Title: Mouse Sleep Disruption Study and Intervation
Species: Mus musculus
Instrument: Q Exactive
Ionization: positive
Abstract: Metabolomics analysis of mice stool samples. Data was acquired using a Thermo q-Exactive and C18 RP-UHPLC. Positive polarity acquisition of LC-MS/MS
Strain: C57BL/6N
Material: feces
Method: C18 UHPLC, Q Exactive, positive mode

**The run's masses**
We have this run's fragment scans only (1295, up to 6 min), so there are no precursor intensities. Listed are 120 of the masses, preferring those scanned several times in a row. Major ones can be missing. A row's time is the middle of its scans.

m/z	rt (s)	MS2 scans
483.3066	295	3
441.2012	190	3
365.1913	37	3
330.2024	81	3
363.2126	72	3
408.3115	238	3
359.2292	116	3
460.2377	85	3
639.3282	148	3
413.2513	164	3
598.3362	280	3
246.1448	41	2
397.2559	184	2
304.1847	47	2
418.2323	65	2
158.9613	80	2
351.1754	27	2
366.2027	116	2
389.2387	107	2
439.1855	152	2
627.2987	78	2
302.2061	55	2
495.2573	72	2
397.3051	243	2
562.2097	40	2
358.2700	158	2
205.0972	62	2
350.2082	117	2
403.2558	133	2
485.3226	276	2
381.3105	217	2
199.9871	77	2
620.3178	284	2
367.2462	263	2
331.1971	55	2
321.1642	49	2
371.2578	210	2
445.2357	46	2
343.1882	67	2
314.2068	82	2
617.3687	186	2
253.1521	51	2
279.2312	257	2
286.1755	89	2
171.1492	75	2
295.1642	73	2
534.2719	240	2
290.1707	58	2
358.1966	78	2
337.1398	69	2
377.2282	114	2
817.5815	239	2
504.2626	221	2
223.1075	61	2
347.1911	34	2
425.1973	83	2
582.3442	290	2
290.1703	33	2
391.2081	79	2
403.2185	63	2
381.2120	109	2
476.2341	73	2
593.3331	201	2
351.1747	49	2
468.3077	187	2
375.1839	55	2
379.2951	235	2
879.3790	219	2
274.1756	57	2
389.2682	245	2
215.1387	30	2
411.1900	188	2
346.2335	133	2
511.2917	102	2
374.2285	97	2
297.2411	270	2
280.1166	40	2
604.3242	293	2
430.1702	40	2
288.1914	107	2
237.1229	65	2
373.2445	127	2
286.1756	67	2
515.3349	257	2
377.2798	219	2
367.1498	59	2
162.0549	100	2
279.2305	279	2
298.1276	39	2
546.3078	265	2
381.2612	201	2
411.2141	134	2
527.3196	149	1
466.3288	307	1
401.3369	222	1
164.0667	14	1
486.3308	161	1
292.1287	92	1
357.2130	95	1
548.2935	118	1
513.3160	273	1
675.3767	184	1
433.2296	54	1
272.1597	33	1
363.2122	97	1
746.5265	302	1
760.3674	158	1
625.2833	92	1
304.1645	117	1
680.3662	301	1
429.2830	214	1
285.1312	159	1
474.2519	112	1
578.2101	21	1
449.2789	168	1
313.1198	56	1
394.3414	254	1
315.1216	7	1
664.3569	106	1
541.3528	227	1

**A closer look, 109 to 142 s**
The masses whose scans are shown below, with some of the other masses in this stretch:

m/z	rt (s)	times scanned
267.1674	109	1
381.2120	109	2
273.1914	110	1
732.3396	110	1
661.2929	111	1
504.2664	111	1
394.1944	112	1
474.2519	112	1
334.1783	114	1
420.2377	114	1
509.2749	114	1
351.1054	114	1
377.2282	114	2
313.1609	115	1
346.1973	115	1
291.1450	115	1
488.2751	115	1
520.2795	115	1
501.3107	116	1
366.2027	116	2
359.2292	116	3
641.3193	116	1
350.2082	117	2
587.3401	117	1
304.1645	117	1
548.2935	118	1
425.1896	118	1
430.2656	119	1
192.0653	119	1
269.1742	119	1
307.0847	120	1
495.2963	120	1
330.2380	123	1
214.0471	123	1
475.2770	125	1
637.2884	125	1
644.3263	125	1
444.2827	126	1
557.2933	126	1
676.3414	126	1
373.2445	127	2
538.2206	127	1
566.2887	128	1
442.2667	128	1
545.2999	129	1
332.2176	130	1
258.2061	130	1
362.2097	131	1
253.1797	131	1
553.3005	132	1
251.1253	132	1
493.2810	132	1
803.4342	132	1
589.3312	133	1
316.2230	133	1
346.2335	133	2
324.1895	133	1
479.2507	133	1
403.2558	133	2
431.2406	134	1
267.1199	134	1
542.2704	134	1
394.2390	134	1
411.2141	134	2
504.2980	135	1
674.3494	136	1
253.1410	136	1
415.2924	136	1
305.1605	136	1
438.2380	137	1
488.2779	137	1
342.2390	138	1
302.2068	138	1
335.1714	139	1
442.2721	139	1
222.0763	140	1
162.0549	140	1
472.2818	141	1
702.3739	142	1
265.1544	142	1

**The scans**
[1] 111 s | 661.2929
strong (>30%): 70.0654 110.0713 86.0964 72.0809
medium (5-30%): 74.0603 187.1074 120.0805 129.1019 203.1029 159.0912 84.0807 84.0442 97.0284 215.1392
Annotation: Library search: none. No confident formula. Small ions: 159.0912 C10H11N2+, 86.0964 C5H12N+, 84.0807 C5H10N+, 84.0442 C4H6NO+, 74.0603 C3H8NO+, 72.0809 C4H10N+, 70.0654 C4H8N+. Often a marker: 86.0964 (leucine or isoleucine immonium), 70.0654 (proline immonium); isomers are possible.

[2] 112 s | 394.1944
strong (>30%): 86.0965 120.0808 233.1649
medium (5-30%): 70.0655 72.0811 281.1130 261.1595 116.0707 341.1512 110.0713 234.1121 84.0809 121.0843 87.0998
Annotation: C19H28N3O6+; most likely C19H27N3O6 as [M+H]+. No structure assigned. Confidence 0.97. Class: Carboxylic acids and derivatives.
Peak formulas, by exact mass: m/z 70.0655 C4H8N+; m/z 72.0811 C4H10N+; m/z 84.0809 C5H10N+; m/z 86.0965 C5H12N+; m/z 110.0713 C5H8N3+; m/z 116.0707 C5H10NO2+; m/z 233.1649 C14H21N2O+; m/z 234.1121 C13H16NO3+; m/z 261.1595 C15H21N2O2+; m/z 281.1130 C13H17N2O5+; m/z 341.1512 C19H21N2O4+ loss of 2 H2O + NH3
Ranked candidates for C19H27N3O6 [M+H]+: Ile-Phe-Asp, CCC(C)C(N)C(=O)NC(Cc1ccccc1)C(=O)NC(CC(=O)O)C(=O)O (0.51); Leu-Phe-Asp, CC(C)CC(N)C(=O)NC(Cc1ccccc1)C(=O)NC(CC(=O)O)C(=O)O (0.09); not listed (0.40)

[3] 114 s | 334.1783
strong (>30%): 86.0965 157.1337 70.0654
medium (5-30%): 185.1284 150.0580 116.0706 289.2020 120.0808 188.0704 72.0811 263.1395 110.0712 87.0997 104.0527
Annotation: C14H28N3O4S+; most likely C14H27N3O4S as [M+H]+. No structure assigned. Confidence 0.96.
Peak formulas, by exact mass: m/z 70.0654 C4H8N+; m/z 72.0811 C4H10N+; m/z 86.0965 C5H12N+; m/z 104.0527 C4H10NS+; m/z 110.0712 C5H8N3+; m/z 116.0706 C5H10NO2+; m/z 150.0580 C5H12NO2S+; m/z 157.1337 C8H17N2O+; m/z 185.1284 C9H17N2O2+

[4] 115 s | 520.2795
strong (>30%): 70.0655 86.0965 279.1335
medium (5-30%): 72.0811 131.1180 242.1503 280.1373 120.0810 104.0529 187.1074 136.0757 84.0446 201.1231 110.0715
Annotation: C25H38N5O7+; most likely C25H37N5O7 as [M+H]+. No structure assigned. Confidence 0.96.
Peak formulas, by exact mass: m/z 70.0655 C4H8N+; m/z 72.0811 C4H10N+; m/z 84.0446 C4H6NO+; m/z 86.0965 C5H12N+; m/z 110.0715 C5H8N3+; m/z 131.1180 C6H15N2O+; m/z 136.0757 C8H10NO+; m/z 187.1074 C8H15N2O3+; m/z 201.1231 C9H17N2O3+; m/z 242.1503 C11H20N3O3+; m/z 279.1335 C14H19N2O4+
Ranked candidates for C25H37N5O7 [M+H]+: CC(C)CC(N)C(=O)NC(CCC(N)=O)C(=O)N1CCCC1C(=O)NC(Cc1ccc(O)cc1)C(=O)O (in silico) (0.17); not listed (0.83)

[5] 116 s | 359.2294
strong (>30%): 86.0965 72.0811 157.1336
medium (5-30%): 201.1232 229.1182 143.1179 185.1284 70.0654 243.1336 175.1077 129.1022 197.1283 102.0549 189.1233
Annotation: C16H31N4O5+; most likely C16H30N4O5 as [M+H]+. No structure assigned. Confidence 0.98.
Peak formulas, by exact mass: m/z 70.0654 C4H8N+; m/z 72.0811 C4H10N+; m/z 86.0965 C5H12N+; m/z 102.0549 C4H8NO2+; m/z 129.1022 C6H13N2O+; m/z 143.1179 C7H15N2O+; m/z 157.1336 C8H17N2O+; m/z 175.1077 C7H15N2O3+; m/z 185.1284 C9H17N2O2+; m/z 189.1233 C8H17N2O3+; m/z 197.1283 C10H17N2O2+; m/z 201.1232 C9H17N2O3+; m/z 229.1182 C10H17N2O4+; m/z 243.1336 C11H19N2O4+

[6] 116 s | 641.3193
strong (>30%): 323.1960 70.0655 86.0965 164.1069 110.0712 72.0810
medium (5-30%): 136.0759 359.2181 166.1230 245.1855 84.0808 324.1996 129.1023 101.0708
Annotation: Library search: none. No confident formula. Small ions: 166.1230 C10H16NO+, 136.0759 C8H10NO+, 101.0708 C4H9N2O+, 86.0965 C5H12N+, 84.0808 C5H10N+, 72.0810 C4H10N+, 70.0655 C4H8N+. Often a marker: 136.0759 (tyrosine immonium), 86.0965 (leucine or isoleucine immonium), 84.0808 (lysine or pipecolate immonium); isomers are possible.

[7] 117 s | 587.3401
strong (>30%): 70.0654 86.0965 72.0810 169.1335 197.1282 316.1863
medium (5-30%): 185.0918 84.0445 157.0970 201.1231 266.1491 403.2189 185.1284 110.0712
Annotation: C26H47N6O9+; most likely C26H46N6O9 as [M+H]+. No structure assigned. Confidence 0.91. Class: Polypeptides.
Peak formulas, by exact mass: m/z 70.0654 C4H8N+; m/z 72.0810 C4H10N+; m/z 84.0445 C4H6NO+; m/z 86.0965 C5H12N+; m/z 110.0712 C5H8N3+; m/z 157.0970 C7H13N2O2+; m/z 169.1335 C9H17N2O+; m/z 185.0918 C8H13N2O3+; m/z 185.1284 C9H17N2O2+; m/z 197.1282 C10H17N2O2+; m/z 201.1231 C9H17N2O3+; m/z 266.1491 C13H20N3O3+; m/z 316.1863 C14H26N3O5+; m/z 403.2189 C17H31N4O7+

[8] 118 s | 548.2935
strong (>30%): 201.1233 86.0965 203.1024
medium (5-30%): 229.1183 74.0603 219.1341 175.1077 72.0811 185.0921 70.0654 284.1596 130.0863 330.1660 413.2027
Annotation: C23H42N5O10+; most likely C23H41N5O10 as [M+H]+. No structure assigned. Confidence 0.99. Class: Carboxylic acids and derivatives.
Peak formulas, by exact mass: m/z 70.0654 C4H8N+; m/z 72.0811 C4H10N+; m/z 74.0603 C3H8NO+; m/z 86.0965 C5H12N+; m/z 130.0863 C6H12NO2+; m/z 175.1077 C7H15N2O3+; m/z 185.0921 C8H13N2O3+; m/z 201.1233 C9H17N2O3+; m/z 203.1024 C8H15N2O4+; m/z 219.1341 C9H19N2O4+; m/z 229.1183 C10H17N2O4+; m/z 284.1596 C13H22N3O4+; m/z 330.1660 C14H24N3O6+; m/z 413.2027 C18H29N4O7+

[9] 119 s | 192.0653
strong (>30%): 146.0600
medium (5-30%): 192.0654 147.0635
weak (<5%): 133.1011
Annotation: C10H10NO3+; most likely C10H9NO3 as [M+H]+. No structure assigned. Confidence 0.99.
Peak formulas, by exact mass: m/z 146.0600 C9H8NO+ loss of CH2O2; m/z 192.0654 precursor
Ranked candidates for C10H9NO3 [M+H]+: (2-oxo-2,3-dihydro-1H-indol-3-yl)acetic acid, O=C(O)CC1C(O)=Nc2ccccc21 (0.22); 3-oxo-2,4-dihydro-1H-quinoline-2-carboxylic acid, O=C(O)C1Nc2ccccc2CC1=O (0.06); 2-oxo-1,2,3,4-tetrahydroquinoline-4-carboxylic acid, O=C(O)C1CC(O)=Nc2ccccc21 (0.03); 5-hydroxyindole-3-acetic acid, O=C(O)Cc1c[nH]c2ccc(O)cc12 (0.03); not listed (0.66)

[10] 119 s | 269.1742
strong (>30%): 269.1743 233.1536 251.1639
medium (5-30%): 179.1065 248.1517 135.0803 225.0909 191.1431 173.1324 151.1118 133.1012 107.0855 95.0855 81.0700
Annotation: The ion is best explained as C15H25O4+.
Peak formulas, by exact mass: m/z 81.0700 C6H9+; m/z 95.0855 C7H11+; m/z 107.0855 C8H11+; m/z 133.1012 C10H13+; m/z 135.0803 C9H11O+; m/z 151.1118 C10H15O+; m/z 173.1324 C13H17+; m/z 179.1065 C11H15O2+ loss of C4H10O2; m/z 191.1431 C13H19O+ loss of C2H6O3; m/z 233.1536 C15H21O2+ loss of 2 H2O; m/z 251.1639 C15H23O3+ loss of H2O; m/z 269.1743 precursor

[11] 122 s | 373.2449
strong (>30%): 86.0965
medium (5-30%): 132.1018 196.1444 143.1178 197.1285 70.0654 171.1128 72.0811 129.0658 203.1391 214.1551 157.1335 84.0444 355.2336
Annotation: C17H33N4O5+; most likely C17H32N4O5 as [M+H]+. No structure assigned. Confidence 0.94.
Peak formulas, by exact mass: m/z 70.0654 C4H8N+; m/z 72.0811 C4H10N+; m/z 84.0444 C4H6NO+; m/z 86.0965 C5H12N+; m/z 129.0658 C5H9N2O2+; m/z 132.1018 C6H14NO2+; m/z 143.1178 C7H15N2O+; m/z 157.1335 C8H17N2O+; m/z 171.1128 C8H15N2O2+; m/z 196.1444 C10H18N3O+; m/z 197.1285 C10H17N2O2+; m/z 203.1391 C9H19N2O3+; m/z 214.1551 C10H20N3O2+; m/z 355.2336 C17H31N4O4+ loss of H2O

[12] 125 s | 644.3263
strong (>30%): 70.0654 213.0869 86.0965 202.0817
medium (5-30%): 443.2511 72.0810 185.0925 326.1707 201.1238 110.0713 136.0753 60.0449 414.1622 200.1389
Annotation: C27H46N7O11+; most likely C27H45N7O11 as [M+H]+. No structure assigned. Confidence 0.95.
Peak formulas, by exact mass: m/z 60.0449 C2H6NO+; m/z 70.0654 C4H8N+; m/z 72.0810 C4H10N+; m/z 86.0965 C5H12N+; m/z 110.0713 C5H8N3+; m/z 136.0753 C8H10NO+; m/z 185.0925 C8H13N2O3+; m/z 200.1389 C9H18N3O2+; m/z 201.1238 C9H17N2O3+; m/z 202.0817 C7H12N3O4+; m/z 414.1622 C16H24N5O8+

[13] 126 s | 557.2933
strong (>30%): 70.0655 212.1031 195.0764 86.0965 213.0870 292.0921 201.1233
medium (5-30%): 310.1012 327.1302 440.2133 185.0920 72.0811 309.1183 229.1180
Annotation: C24H41N6O9+; most likely C24H40N6O9 as [M+H]+. No structure assigned. Confidence 1.00.
Peak formulas, by exact mass: m/z 70.0655 C4H8N+; m/z 72.0811 C4H10N+; m/z 86.0965 C5H12N+; m/z 185.0920 C8H13N2O3+; m/z 195.0764 C9H11N2O3+; m/z 201.1233 C9H17N2O3+; m/z 212.1031 C9H14N3O3+; m/z 229.1180 C10H17N2O4+; m/z 292.0921 C13H14N3O5+; m/z 327.1302 C13H19N4O6+; m/z 440.2133 C19H30N5O7+
Ranked candidates for C24H40N6O9 [M+H]+: CC(C)CC(NC(=O)C(CC(=O)O)NC(=O)C1CCCN1C(=O)C(N)CC(N)=O)C(=O)NC(C(=O)O)C(C)C (in silico) (0.05); CCC(C)C(NC(=O)C(CC(=O)O)NC(=O)C1CCCN1C(=O)C(N)CC(N)=O)C(=O)NC(C(=O)O)C(C)C (in silico) (0.05); not listed (0.90)

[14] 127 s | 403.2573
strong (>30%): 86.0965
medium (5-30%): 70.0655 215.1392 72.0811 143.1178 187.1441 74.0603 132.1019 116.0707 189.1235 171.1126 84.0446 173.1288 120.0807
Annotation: C18H35N4O6+; most likely C18H34N4O6 as [M+H]+. No structure assigned. Confidence 0.96. Class: Polypeptides.
Peak formulas, by exact mass: m/z 70.0655 C4H8N+; m/z 72.0811 C4H10N+; m/z 74.0603 C3H8NO+; m/z 84.0446 C4H6NO+; m/z 86.0965 C5H12N+; m/z 116.0707 C5H10NO2+; m/z 132.1019 C6H14NO2+; m/z 143.1178 C7H15N2O+; m/z 171.1126 C8H15N2O2+; m/z 173.1288 C8H17N2O2+; m/z 187.1441 C9H19N2O2+; m/z 189.1235 C8H17N2O3+; m/z 215.1392 C10H19N2O3+

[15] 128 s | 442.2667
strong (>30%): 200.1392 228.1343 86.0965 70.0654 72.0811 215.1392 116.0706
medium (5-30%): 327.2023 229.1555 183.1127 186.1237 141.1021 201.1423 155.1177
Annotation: C20H36N5O6+; most likely C20H35N5O6 as [M+H]+. No structure assigned. Confidence 0.90. Class: Carboxylic acids and derivatives.
Peak formulas, by exact mass: m/z 70.0654 C4H8N+; m/z 72.0811 C4H10N+; m/z 86.0965 C5H12N+; m/z 116.0706 C5H10NO2+; m/z 141.1021 C7H13N2O+; m/z 155.1177 C8H15N2O+; m/z 183.1127 C9H15N2O2+; m/z 186.1237 C8H16N3O2+; m/z 200.1392 C9H18N3O2+; m/z 215.1392 C10H19N2O3+; m/z 228.1343 C10H18N3O3+; m/z 229.1555 C11H21N2O3+; m/z 327.2023 C15H27N4O4+
Ranked candidates for C20H35N5O6 [M+H]+: CCC(C)C(NC(=O)C(N)CC(N)=O)C(=O)NC(C(=O)N1CCCC1C(=O)O)C(C)C (in silico) (0.10); CC(C)CC(NC(=O)C(N)CC(N)=O)C(=O)NC(C(=O)N1CCCC1C(=O)O)C(C)C (in silico) (0.03); not listed (0.87)

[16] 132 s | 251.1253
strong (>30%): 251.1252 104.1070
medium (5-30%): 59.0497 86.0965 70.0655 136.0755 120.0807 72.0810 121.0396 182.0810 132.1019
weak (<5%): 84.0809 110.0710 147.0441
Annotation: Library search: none. No confident formula. Small ions: 110.0710 C5H8N3+, 104.1070 C5H14NO+, 86.0965 C5H12N+, 84.0809 C5H10N+, 72.0810 C4H10N+, 70.0655 C4H8N+, 59.0497 C3H7O+. Often a marker: 104.1070 (choline), 86.0965 (leucine or isoleucine immonium), 70.0655 (proline immonium); isomers are possible.

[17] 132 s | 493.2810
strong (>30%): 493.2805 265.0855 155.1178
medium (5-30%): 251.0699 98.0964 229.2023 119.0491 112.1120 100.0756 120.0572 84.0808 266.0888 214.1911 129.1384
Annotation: Tentatively O=C1C2c3cc(ccc3OC2c2ccc(O)cc2)C2CC(O)=NCCCN1CCCCNCCCN2 or a related isomer (C28H36N4O4, [M+H]+). Confidence 0.51. Class: 2-arylbenzofuran flavonoids.
Peak formulas, by exact mass: m/z 84.0808 C5H10N+; m/z 98.0964 C6H12N+; m/z 100.0756 C5H10NO+; m/z 112.1120 C7H14N+; m/z 119.0491 C8H7O+; m/z 120.0572 C8H8O+•; m/z 129.1384 C7H17N2+; m/z 155.1178 C8H15N2O+; m/z 214.1911 C11H24N3O+; m/z 229.2023 C11H25N4O+; m/z 251.0699 C16H11O3+; m/z 265.0855 C17H13O3+; m/z 493.2805 precursor
Ranked candidates for C28H36N4O4 [M+H]+: O=C1C2c3cc(ccc3OC2c2ccc(O)cc2)C2CC(O)=NCCCN1CCCCNCCCN2 (0.35); O=C1CC2NCCCNCCCCN(CCCN1)C(=O)C=Cc1ccc(O)c(c1)Oc1ccc2cc1 (0.12); O=C1CC2NCCCNCCCCN(CCCN1)C(=O)C1c3c(cccc32)OC1c1ccc(O)cc1 (0.11); O=C1CC2NCCCCNCCCN(CCCN1)C(=O)C1c3cc2ccc3OC1c1ccc(O)cc1 (0.06); not listed (0.36)

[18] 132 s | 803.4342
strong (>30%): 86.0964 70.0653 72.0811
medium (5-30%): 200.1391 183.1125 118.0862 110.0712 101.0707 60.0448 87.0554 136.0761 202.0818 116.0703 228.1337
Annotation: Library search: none. No confident formula. Small ions: 136.0761 C8H10NO+, 118.0862 C5H12NO2+, 116.0703 C5H10NO2+, 101.0707 C4H9N2O+, 87.0554 C3H7N2O+, 86.0964 C5H12N+, 72.0811 C4H10N+, 70.0653 C4H8N+, 60.0448 C2H6NO+. Often a marker: 86.0964 (leucine or isoleucine immonium), 70.0653 (proline immonium); isomers are possible.

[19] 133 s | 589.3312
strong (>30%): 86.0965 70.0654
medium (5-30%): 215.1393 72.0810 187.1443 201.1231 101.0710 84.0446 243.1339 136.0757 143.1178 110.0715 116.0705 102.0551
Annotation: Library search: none. No confident formula. Small ions: 116.0705 C5H10NO2+, 102.0551 C4H8NO2+, 101.0710 C4H9N2O+, 86.0965 C5H12N+, 84.0446 C4H6NO+, 72.0810 C4H10N+, 70.0654 C4H8N+. Often a marker: 86.0965 (leucine or isoleucine immonium), 70.0654 (proline immonium); isomers are possible.

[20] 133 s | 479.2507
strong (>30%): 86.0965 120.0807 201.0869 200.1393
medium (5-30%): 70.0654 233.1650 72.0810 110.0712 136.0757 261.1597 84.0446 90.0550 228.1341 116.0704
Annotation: C23H35N4O7+; most likely C23H34N4O7 as [M+H]+. No structure assigned. Confidence 0.93.
Peak formulas, by exact mass: m/z 70.0654 C4H8N+; m/z 72.0810 C4H10N+; m/z 84.0446 C4H6NO+; m/z 86.0965 C5H12N+; m/z 90.0550 C3H8NO2+; m/z 110.0712 C5H8N3+; m/z 116.0704 C5H10NO2+; m/z 136.0757 C8H10NO+; m/z 200.1393 C9H18N3O2+; m/z 201.0869 C8H13N2O4+; m/z 228.1341 C10H18N3O3+; m/z 233.1650 C14H21N2O+; m/z 261.1597 C15H21N2O2+

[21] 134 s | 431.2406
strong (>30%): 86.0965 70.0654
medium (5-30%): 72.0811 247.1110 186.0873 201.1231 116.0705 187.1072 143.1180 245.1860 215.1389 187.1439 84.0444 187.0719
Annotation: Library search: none. No confident formula. Small ions: 116.0705 C5H10NO2+, 86.0965 C5H12N+, 84.0444 C4H6NO+, 72.0811 C4H10N+, 70.0654 C4H8N+. Often a marker: 86.0965 (leucine or isoleucine immonium), 70.0654 (proline immonium); isomers are possible.

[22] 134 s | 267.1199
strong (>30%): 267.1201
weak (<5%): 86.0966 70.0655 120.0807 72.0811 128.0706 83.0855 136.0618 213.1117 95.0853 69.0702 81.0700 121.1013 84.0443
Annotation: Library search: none. No confident formula. Small ions: 121.1013 C9H13+, 95.0853 C7H11+, 86.0966 C5H12N+, 84.0443 C4H6NO+, 83.0855 C6H11+, 81.0700 C6H9+, 72.0811 C4H10N+, 70.0655 C4H8N+, 69.0702 C5H9+. Often a marker: 86.0966 (leucine or isoleucine immonium), 70.0655 (proline immonium); isomers are possible.

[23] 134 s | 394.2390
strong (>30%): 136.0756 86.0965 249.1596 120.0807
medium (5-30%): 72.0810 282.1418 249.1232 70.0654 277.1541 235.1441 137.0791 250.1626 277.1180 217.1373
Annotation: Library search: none. No confident formula. Small ions: 86.0965 C5H12N+, 72.0810 C4H10N+, 70.0654 C4H8N+. Often a marker: 86.0965 (leucine or isoleucine immonium); isomers are possible.

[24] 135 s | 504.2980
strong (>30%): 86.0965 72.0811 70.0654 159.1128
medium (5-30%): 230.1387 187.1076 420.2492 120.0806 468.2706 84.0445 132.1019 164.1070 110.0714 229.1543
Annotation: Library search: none. No confident formula. Small ions: 86.0965 C5H12N+, 84.0445 C4H6NO+, 72.0811 C4H10N+, 70.0654 C4H8N+. Often a marker: 86.0965 (leucine or isoleucine immonium), 70.0654 (proline immonium); isomers are possible.

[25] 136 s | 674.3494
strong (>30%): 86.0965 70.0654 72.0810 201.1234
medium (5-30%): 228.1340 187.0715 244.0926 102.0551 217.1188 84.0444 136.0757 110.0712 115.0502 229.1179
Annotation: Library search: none. No confident formula. Small ions: 115.0502 C4H7N2O2+, 102.0551 C4H8NO2+, 86.0965 C5H12N+, 84.0444 C4H6NO+, 72.0810 C4H10N+, 70.0654 C4H8N+. Often a marker: 86.0965 (leucine or isoleucine immonium), 70.0654 (proline immonium); isomers are possible.

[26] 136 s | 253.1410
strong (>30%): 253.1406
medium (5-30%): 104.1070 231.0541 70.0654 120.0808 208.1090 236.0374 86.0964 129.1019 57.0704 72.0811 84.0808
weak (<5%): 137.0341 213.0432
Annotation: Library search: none. No confident formula. Small ions: 104.1070 C5H14NO+, 86.0964 C5H12N+, 84.0808 C5H10N+, 72.0811 C4H10N+, 70.0654 C4H8N+, 57.0704 C4H9+. Often a marker: 104.1070 (choline), 86.0964 (leucine or isoleucine immonium), 84.0808 (lysine or pipecolate immonium); isomers are possible.

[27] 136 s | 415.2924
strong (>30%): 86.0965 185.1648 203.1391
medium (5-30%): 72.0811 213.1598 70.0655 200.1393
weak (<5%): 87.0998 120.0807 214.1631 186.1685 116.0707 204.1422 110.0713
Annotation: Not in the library, but it fragments like leucylvalyllysine (CC(C)CC(N)C(=O)NC(C(=O)NC(CCCCN)C(=O)O)C(C)C) offset by +56.0262 = +C3H4O. So [M+H]+ of C20H38N4O5. The formula is firmer than the structure.
Peak formulas, by exact mass: m/z 70.0655 C4H8N+; m/z 72.0811 C4H10N+; m/z 86.0965 C5H12N+; m/z 110.0713 C5H8N3+; m/z 116.0707 C5H10NO2+; m/z 185.1648 C10H21N2O+; m/z 200.1393 C9H18N3O2+; m/z 203.1391 C9H19N2O3+; m/z 213.1598 C11H21N2O2+

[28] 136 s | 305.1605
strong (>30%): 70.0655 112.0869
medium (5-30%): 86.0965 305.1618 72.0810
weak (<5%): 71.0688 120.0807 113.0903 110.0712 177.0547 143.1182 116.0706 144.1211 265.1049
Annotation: Ion formula probably C15H21N4O3+. Confidence 0.54.
Peak formulas, by exact mass: m/z 70.0655 C4H8N+; m/z 72.0810 C4H10N+; m/z 86.0965 C5H12N+; m/z 112.0869 C5H10N3+; m/z 305.1618 precursor
Ranked candidates for C15H20N4O3 [M+H]+: COc1cc(C=CC(=O)NC2CCCN2C(=N)N)ccc1O (in silico) (0.13); not listed (0.87)

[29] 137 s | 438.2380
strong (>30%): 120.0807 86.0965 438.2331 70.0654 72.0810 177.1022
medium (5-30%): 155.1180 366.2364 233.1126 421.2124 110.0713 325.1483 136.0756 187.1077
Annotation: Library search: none. Formula candidates: C25H32N3O4+ 0.85. If right, neutral C25H31N3O4, [M+H]+. Under C25H32N3O4+: assigned product ions: 421.2124 C25H29N2O4+, 187.1077 C8H15N2O3+, 177.1022 C10H13N2O+, 155.1180 C8H15N2O+, 136.0756 C8H10NO+, 110.0713 C5H8N3+, 86.0965 C5H12N+, 72.0810 C4H10N+, 70.0654 C4H8N+. Mass differences fit NH3 to 421.2124.

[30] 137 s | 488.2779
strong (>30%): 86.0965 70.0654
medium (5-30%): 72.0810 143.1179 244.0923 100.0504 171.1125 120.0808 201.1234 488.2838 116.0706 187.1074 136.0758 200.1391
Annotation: Ion formula probably C26H38N3O6+. This ion alone may not settle the call. Confidence 0.69.
Peak formulas, by exact mass: m/z 70.0654 C4H8N+; m/z 72.0810 C4H10N+; m/z 86.0965 C5H12N+; m/z 100.0504 C3H6N3O+; m/z 116.0706 C5H10NO2+; m/z 136.0758 C8H10NO+; m/z 143.1179 C7H15N2O+; m/z 171.1125 C8H15N2O2+; m/z 187.1074 C8H15N2O3+; m/z 200.1391 C9H18N3O2+; m/z 201.1234 C9H17N2O3+; m/z 244.0923 C9H14N3O5+

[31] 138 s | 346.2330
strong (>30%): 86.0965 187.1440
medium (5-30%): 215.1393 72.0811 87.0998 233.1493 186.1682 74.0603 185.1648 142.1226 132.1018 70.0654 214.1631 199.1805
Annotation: Tentatively Thr-Leu-Ile, CCC(C)C(NC(=O)C(CC(C)C)NC(=O)C(N)C(C)O)C(=O)O or a related isomer (C16H31N3O5, [M+H]+). Confidence 0.52.
Peak formulas, by exact mass: m/z 70.0654 C4H8N+; m/z 72.0811 C4H10N+; m/z 74.0603 C3H8NO+; m/z 86.0965 C5H12N+; m/z 132.1018 C6H14NO2+; m/z 142.1226 C8H16NO+; m/z 185.1648 C10H21N2O+; m/z 187.1440 C9H19N2O2+; m/z 199.1805 C11H23N2O+; m/z 215.1393 C10H19N2O3+; m/z 233.1493 C10H21N2O4+

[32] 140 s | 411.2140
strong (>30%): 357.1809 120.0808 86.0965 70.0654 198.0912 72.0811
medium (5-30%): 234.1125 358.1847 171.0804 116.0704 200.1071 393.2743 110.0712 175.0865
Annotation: C20H31N2O7+; most likely C20H30N2O7 as [M+H]+. No structure assigned. Confidence 0.79. Class: Carboxylic acids and derivatives.
Peak formulas, by exact mass: m/z 70.0654 C4H8N+; m/z 72.0811 C4H10N+; m/z 86.0965 C5H12N+; m/z 116.0704 C5H10NO2+; m/z 171.0804 C12H11O+; m/z 175.0865 C10H11N2O+; m/z 198.0912 C13H12NO+; m/z 200.1071 C13H14NO+; m/z 234.1125 C13H16NO3+; m/z 357.1809 C20H25N2O4+ loss of 3 H2O

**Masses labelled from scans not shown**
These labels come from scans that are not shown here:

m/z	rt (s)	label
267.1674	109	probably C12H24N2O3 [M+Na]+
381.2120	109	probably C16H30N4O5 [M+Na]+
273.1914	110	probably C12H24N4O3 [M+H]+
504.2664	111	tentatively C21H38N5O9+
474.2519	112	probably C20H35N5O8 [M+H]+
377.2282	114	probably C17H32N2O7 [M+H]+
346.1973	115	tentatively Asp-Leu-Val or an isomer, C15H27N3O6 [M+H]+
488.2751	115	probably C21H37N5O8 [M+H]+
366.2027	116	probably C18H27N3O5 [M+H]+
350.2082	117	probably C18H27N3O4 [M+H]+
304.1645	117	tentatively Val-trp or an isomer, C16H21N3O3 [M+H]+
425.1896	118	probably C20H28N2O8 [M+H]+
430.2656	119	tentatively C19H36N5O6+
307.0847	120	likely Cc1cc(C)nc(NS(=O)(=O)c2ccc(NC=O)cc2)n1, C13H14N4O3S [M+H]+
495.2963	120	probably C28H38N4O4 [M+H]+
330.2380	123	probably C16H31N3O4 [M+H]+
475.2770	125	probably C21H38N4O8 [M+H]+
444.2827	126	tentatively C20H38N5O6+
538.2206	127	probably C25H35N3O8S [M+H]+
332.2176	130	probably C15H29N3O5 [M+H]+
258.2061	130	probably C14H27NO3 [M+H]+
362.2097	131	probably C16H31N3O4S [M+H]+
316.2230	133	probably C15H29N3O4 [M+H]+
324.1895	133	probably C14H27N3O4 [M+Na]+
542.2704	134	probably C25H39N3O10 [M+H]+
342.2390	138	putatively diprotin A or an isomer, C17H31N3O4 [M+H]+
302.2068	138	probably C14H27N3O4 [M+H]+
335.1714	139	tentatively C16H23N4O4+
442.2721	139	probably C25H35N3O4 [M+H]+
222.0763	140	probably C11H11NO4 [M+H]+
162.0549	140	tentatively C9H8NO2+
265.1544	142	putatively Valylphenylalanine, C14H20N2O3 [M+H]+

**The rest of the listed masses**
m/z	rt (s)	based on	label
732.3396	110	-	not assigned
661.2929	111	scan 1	not assigned
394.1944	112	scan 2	probably C19H27N3O6 [M+H]+
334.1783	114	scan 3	probably C14H27N3O4S [M+H]+
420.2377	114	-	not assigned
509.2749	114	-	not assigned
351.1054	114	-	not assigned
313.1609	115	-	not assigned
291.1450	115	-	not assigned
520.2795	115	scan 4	probably C25H37N5O7 [M+H]+
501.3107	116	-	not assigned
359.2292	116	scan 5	probably C16H30N4O5 [M+H]+
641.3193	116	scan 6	not assigned
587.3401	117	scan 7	probably C26H46N6O9 [M+H]+
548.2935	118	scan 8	probably C23H41N5O10 [M+H]+
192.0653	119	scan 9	probably C10H9NO3 [M+H]+
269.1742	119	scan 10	C15H25O4+
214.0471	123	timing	probably [M+Na]+ of the molecule that gives 192.0653 (C10H9NO3)
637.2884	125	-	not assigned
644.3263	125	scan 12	probably C27H45N7O11 [M+H]+
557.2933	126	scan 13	probably C24H40N6O9 [M+H]+
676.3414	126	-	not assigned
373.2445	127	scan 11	probably C17H32N4O5 [M+H]+
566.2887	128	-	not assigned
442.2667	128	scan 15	probably C20H35N5O6 [M+H]+
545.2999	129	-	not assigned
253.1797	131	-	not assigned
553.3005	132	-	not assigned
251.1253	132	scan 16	not assigned
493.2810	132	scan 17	tentatively O=C1C2c3cc(ccc3OC2c2ccc(O)cc2)C2CC(O)=NCCCN1CCCCNCCCN2 or an isomer, C28H36N4O4 [M+H]+
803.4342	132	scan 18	not assigned
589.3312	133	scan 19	not assigned
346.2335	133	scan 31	tentatively Thr-Leu-Ile or an isomer, C16H31N3O5 [M+H]+
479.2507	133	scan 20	probably C23H34N4O7 [M+H]+
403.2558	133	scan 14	probably C18H34N4O6 [M+H]+
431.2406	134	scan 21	not assigned
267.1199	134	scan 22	not assigned
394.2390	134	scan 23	not assigned
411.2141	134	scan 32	probably C20H30N2O7 [M+H]+
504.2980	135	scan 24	not assigned
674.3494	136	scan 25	not assigned
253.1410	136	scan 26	not assigned
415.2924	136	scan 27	probably C20H38N4O5 [M+H]+
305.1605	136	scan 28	tentatively C15H21N4O3+
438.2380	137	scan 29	not assigned
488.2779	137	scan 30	tentatively C26H38N3O6+
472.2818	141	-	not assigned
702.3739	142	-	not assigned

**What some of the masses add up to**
- At 119 s, 2 masses probably come from one molecule, C10H9NO3: 192.0653 [M+H]+ and 214.0471 [M+Na]+.